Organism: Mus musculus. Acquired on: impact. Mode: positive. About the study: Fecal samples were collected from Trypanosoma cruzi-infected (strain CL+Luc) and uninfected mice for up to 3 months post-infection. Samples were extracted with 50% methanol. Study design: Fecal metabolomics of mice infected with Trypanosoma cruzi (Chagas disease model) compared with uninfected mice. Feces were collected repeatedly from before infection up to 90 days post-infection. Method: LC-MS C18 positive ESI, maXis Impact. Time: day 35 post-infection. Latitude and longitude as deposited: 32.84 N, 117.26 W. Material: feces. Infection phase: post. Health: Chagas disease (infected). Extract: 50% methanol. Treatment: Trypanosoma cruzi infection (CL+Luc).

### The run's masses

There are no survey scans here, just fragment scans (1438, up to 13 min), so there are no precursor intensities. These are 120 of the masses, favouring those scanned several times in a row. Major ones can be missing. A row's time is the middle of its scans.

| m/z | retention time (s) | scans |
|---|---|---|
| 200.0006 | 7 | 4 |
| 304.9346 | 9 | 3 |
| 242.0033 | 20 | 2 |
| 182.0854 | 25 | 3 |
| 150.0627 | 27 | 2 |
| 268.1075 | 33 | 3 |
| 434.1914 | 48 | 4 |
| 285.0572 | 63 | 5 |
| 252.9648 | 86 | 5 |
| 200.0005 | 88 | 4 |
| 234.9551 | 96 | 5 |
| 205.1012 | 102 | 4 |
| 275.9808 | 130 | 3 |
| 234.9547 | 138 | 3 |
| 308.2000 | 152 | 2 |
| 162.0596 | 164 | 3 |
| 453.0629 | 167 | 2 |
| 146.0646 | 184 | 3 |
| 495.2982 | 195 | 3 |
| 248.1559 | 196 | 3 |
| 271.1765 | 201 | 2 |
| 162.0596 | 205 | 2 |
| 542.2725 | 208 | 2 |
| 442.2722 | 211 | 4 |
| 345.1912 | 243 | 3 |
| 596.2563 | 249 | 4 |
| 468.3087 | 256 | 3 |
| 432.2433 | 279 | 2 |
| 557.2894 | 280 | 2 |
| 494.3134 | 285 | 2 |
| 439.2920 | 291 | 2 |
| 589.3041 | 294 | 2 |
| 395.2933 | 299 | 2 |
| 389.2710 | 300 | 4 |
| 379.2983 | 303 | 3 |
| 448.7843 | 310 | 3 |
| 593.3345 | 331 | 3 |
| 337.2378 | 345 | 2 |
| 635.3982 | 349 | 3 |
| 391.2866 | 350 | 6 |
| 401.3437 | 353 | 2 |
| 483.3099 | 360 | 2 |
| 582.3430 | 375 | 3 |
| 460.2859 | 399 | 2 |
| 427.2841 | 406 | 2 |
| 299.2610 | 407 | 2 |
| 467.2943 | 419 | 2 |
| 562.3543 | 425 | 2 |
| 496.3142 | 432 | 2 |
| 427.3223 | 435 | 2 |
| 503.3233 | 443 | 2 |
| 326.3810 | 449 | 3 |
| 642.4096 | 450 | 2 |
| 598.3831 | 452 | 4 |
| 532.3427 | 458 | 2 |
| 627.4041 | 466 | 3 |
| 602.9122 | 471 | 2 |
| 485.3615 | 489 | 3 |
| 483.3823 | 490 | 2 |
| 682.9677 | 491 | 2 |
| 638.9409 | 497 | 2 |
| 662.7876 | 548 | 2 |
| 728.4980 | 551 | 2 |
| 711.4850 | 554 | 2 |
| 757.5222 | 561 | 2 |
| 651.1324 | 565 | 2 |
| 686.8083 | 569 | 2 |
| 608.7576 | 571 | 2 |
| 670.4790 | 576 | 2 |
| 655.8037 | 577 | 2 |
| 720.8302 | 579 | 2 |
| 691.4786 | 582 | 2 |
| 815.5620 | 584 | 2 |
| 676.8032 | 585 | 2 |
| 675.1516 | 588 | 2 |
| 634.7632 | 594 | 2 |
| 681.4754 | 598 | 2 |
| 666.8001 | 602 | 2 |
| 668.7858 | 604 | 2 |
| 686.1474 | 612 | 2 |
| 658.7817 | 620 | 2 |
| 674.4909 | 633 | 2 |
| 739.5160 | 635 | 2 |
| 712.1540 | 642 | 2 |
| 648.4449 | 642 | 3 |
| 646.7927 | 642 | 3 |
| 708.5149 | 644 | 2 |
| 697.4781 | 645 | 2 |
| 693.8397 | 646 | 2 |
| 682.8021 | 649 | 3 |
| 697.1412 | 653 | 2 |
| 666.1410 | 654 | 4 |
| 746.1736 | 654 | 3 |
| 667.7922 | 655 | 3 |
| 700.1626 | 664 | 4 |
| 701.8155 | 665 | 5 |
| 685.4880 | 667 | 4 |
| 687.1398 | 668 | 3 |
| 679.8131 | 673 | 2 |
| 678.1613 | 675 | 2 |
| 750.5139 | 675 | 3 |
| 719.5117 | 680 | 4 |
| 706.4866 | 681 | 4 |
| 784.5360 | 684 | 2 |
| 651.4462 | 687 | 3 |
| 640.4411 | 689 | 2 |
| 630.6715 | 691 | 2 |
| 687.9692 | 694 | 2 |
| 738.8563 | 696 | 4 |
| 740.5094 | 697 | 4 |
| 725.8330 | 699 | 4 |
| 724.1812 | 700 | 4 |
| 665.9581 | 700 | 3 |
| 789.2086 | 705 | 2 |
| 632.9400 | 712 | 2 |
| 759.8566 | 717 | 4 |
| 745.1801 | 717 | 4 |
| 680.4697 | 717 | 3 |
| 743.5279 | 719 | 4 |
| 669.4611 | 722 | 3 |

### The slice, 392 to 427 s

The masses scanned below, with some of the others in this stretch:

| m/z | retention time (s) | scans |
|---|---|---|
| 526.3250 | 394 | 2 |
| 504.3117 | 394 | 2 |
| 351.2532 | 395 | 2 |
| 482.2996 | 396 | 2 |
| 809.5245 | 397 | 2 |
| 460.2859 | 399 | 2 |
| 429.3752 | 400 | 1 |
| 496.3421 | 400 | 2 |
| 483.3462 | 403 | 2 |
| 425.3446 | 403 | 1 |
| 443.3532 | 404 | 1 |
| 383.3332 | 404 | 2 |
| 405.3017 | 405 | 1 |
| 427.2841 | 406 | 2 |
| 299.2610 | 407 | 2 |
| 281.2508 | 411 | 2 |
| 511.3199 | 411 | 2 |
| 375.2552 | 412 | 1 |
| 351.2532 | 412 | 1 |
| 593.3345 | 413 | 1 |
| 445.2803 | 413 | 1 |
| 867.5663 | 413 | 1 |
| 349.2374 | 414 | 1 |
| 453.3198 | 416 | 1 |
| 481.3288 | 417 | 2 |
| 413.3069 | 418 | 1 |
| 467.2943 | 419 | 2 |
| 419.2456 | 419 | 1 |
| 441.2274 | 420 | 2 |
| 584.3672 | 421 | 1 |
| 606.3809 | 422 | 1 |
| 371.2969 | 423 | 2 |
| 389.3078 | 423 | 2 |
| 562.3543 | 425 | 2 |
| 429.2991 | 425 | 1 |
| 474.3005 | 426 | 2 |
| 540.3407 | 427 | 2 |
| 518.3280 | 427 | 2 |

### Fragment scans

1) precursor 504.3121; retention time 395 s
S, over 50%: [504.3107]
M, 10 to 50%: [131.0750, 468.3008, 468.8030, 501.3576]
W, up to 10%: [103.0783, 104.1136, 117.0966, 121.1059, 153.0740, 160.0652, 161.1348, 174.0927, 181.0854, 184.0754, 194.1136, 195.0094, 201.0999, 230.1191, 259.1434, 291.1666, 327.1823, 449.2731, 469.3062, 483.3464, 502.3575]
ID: Ion formula probably C25H47NO7P+. May be an in-source fragment.

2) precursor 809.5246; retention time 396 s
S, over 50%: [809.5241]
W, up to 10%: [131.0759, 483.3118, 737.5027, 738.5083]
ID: Ion formula probably C39H78NaO15+. Another ion of the same compound would help confirm this.

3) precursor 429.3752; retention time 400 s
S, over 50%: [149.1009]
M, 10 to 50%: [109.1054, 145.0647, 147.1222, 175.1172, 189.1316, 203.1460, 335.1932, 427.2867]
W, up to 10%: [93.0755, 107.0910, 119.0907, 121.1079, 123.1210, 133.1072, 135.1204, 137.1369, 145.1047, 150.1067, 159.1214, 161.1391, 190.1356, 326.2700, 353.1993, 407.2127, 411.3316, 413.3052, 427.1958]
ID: Ion formula probably C29H49O2+. Some main peaks are unassigned, so the spectrum may be mixed.

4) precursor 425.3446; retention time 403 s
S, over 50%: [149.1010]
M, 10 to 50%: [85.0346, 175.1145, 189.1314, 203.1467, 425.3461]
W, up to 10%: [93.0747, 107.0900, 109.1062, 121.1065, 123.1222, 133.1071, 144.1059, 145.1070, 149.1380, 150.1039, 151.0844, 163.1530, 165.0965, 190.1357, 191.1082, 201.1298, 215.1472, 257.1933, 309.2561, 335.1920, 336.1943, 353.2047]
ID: Ion formula probably C29H45O2+. Some main peaks are unassigned, so the spectrum may be mixed.

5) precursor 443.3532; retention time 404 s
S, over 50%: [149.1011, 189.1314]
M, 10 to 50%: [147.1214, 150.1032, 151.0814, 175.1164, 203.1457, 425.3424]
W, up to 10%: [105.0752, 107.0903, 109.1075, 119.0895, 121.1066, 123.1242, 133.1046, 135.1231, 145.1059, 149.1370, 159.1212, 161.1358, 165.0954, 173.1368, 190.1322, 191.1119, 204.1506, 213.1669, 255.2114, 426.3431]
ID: Ion formula C29H47O3+; adduct and structure open. This scan alone may not settle the call. Some main peaks are unassigned, so the spectrum may be mixed.

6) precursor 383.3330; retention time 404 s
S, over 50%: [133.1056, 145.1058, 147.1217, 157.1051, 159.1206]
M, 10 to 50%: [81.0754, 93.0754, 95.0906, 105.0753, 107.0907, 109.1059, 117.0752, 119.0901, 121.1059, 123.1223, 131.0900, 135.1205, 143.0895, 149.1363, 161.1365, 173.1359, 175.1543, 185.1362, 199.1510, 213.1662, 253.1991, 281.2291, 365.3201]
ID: Ion formula C27H43O+; adduct and structure open. Some main peaks are unassigned, so the spectrum may be mixed.

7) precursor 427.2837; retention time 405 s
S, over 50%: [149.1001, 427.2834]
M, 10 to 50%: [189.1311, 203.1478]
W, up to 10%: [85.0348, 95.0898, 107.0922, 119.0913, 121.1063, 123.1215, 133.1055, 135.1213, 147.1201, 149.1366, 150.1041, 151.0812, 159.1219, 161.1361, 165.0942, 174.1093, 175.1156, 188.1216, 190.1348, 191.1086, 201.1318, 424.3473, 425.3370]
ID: Ion formula probably C25H40NaO4+. Another ion of the same compound would help confirm this. Some main peaks are unassigned, so the spectrum may be mixed.

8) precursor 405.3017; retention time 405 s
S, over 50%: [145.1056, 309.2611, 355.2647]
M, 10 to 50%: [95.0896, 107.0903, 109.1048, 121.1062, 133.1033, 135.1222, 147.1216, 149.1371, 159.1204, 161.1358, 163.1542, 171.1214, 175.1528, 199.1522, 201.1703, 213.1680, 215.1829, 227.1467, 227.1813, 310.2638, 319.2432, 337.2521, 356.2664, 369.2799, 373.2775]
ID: Ion formula C25H41O4+; adduct and structure open. This scan alone may not settle the call. Some main peaks are unassigned, so the spectrum may be mixed.

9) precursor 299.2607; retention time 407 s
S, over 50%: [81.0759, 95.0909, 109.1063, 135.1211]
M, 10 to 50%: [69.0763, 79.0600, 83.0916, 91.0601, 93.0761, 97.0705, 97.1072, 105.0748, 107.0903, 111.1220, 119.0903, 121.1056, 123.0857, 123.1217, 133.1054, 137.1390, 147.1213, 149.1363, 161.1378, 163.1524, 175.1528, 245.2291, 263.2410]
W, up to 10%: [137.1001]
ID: Ion formula C18H35O3+; adduct and structure open. Another ion of the same compound would help confirm this. Some main peaks are unassigned, so the spectrum may be mixed.

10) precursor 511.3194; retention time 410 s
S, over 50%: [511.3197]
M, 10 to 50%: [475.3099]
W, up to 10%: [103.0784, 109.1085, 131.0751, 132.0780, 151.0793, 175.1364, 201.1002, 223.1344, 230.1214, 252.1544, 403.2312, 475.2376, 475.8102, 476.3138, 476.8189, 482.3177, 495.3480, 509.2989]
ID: Ion formula probably C26H49NaO6P+. Another ion of the same compound would help confirm this.

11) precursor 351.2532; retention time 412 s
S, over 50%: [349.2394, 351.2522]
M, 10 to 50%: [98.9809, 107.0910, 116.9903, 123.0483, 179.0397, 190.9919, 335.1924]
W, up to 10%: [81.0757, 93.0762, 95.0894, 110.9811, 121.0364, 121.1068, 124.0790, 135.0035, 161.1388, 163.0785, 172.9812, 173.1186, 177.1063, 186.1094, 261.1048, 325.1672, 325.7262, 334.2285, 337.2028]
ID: Ion formula probably C19H36NaO4+. Another ion of the same compound would help confirm this. Some main peaks are unassigned, so the spectrum may be mixed.

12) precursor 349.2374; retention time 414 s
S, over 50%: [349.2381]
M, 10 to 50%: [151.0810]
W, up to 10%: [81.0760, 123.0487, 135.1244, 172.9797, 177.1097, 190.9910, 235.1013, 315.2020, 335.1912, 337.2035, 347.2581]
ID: Ion formula probably C21H33O4+. This scan alone may not settle the call.

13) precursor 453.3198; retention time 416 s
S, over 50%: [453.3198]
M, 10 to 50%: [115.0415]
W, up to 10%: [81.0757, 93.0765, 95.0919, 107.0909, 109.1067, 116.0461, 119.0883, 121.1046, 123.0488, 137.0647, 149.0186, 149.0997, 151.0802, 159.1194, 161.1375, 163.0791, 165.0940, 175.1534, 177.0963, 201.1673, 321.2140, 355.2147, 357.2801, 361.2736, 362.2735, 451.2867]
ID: Ion formula C24H46NaO6+; adduct and structure open. This scan alone may not settle the call.

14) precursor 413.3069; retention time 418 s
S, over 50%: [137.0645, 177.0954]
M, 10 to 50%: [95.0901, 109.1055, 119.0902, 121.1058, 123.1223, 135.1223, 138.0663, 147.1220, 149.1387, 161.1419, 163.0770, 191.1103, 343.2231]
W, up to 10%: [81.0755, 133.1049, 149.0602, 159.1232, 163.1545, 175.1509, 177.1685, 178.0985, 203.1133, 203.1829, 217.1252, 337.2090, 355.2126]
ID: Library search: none. Formula: undetermined. By mass alone: 161.1419 C6H17N4O+.

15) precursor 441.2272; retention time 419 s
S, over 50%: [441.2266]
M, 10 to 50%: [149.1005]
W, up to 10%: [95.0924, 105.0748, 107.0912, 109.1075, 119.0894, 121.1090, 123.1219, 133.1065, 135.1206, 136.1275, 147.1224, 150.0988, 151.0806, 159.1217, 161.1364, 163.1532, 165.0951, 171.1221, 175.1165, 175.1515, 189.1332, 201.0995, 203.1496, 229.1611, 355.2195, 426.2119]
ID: Ion formula C24H34NaO6+; adduct and structure open. This scan alone may not settle the call.

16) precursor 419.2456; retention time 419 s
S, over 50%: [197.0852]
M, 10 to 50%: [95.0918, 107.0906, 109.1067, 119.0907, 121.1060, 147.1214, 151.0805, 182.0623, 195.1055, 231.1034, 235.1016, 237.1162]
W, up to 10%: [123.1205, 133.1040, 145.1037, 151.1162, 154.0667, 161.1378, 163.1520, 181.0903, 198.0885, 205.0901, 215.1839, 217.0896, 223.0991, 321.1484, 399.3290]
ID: Ion formula probably C24H35O6+. This scan alone may not settle the call. Some main peaks are unassigned, so the spectrum may be mixed.

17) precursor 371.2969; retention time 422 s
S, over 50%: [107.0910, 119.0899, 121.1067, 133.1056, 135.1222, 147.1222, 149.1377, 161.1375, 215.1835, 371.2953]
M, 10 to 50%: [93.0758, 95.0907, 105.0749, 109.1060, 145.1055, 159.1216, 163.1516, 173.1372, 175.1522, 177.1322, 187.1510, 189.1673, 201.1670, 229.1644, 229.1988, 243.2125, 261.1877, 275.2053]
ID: Ion formula probably C25H39O2+. This scan alone may not settle the call. Some main peaks are unassigned, so the spectrum may be mixed.

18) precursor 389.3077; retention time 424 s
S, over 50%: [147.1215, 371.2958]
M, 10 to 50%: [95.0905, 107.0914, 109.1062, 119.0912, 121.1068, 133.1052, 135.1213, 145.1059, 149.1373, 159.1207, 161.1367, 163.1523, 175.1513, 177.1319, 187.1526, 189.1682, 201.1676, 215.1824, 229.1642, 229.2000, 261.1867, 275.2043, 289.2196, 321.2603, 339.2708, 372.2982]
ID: Ion formula C25H41O3+; adduct and structure open. This scan alone may not settle the call. Some main peaks are unassigned, so the spectrum may be mixed.

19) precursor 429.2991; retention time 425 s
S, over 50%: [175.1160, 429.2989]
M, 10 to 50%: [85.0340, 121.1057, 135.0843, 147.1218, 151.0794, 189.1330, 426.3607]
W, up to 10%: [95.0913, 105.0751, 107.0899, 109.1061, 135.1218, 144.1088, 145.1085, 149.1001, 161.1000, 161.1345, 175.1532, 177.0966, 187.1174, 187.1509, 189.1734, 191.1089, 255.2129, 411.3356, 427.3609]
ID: Ion formula probably C25H42NaO4+. This scan alone may not settle the call. Some main peaks are unassigned, so the spectrum may be mixed.

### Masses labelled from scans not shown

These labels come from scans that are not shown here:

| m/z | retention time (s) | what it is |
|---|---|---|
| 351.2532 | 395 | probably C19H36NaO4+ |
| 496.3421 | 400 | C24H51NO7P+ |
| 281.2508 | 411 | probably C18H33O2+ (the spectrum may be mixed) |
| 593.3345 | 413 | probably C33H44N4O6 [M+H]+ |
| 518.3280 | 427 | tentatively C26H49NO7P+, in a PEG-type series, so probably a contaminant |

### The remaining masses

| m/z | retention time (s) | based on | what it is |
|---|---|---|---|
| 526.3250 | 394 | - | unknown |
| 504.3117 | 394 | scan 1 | tentatively C25H47NO7P+ |
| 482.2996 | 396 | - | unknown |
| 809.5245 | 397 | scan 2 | tentatively C39H78NaO15+ |
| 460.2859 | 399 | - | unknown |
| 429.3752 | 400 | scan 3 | tentatively C29H49O2+ (the spectrum may be mixed) |
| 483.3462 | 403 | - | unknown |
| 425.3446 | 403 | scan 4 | tentatively C29H45O2+ (the spectrum may be mixed) |
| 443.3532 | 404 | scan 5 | probably C29H47O3+ (the spectrum may be mixed) |
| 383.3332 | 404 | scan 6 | probably C27H43O+ (the spectrum may be mixed) |
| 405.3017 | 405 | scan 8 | probably C25H41O4+ (the spectrum may be mixed) |
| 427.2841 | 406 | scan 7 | tentatively C25H40NaO4+ (the spectrum may be mixed) |
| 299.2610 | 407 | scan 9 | probably C18H35O3+ (the spectrum may be mixed) |
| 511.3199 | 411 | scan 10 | tentatively C26H49NaO6P+ |
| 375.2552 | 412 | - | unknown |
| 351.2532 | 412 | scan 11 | tentatively C19H36NaO4+ (the spectrum may be mixed) |
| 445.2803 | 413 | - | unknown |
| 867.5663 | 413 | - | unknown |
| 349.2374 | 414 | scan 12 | tentatively C21H33O4+ |
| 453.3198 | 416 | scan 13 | probably C24H46NaO6+ |
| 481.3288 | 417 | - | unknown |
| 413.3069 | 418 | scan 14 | unknown |
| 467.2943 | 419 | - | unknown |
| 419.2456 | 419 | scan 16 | tentatively C24H35O6+ (the spectrum may be mixed) |
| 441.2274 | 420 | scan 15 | probably C24H34NaO6+ |
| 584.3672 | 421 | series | probably an ethoxylated polymer, one of a series with steps of C2H4O |
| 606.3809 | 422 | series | probably an ethoxylated polymer, one of a series with steps of C2H4O |
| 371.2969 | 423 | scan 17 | tentatively C25H39O2+ (the spectrum may be mixed) |
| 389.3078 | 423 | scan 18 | probably C25H41O3+ (the spectrum may be mixed) |
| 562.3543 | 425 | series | probably an ethoxylated polymer, one of a series with steps of C2H4O |
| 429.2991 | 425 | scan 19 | tentatively C25H42NaO4+ (the spectrum may be mixed) |
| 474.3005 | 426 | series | probably an ethoxylated polymer, one of a series with steps of C2H4O |
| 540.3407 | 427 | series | probably an ethoxylated polymer, one of a series with steps of C2H4O |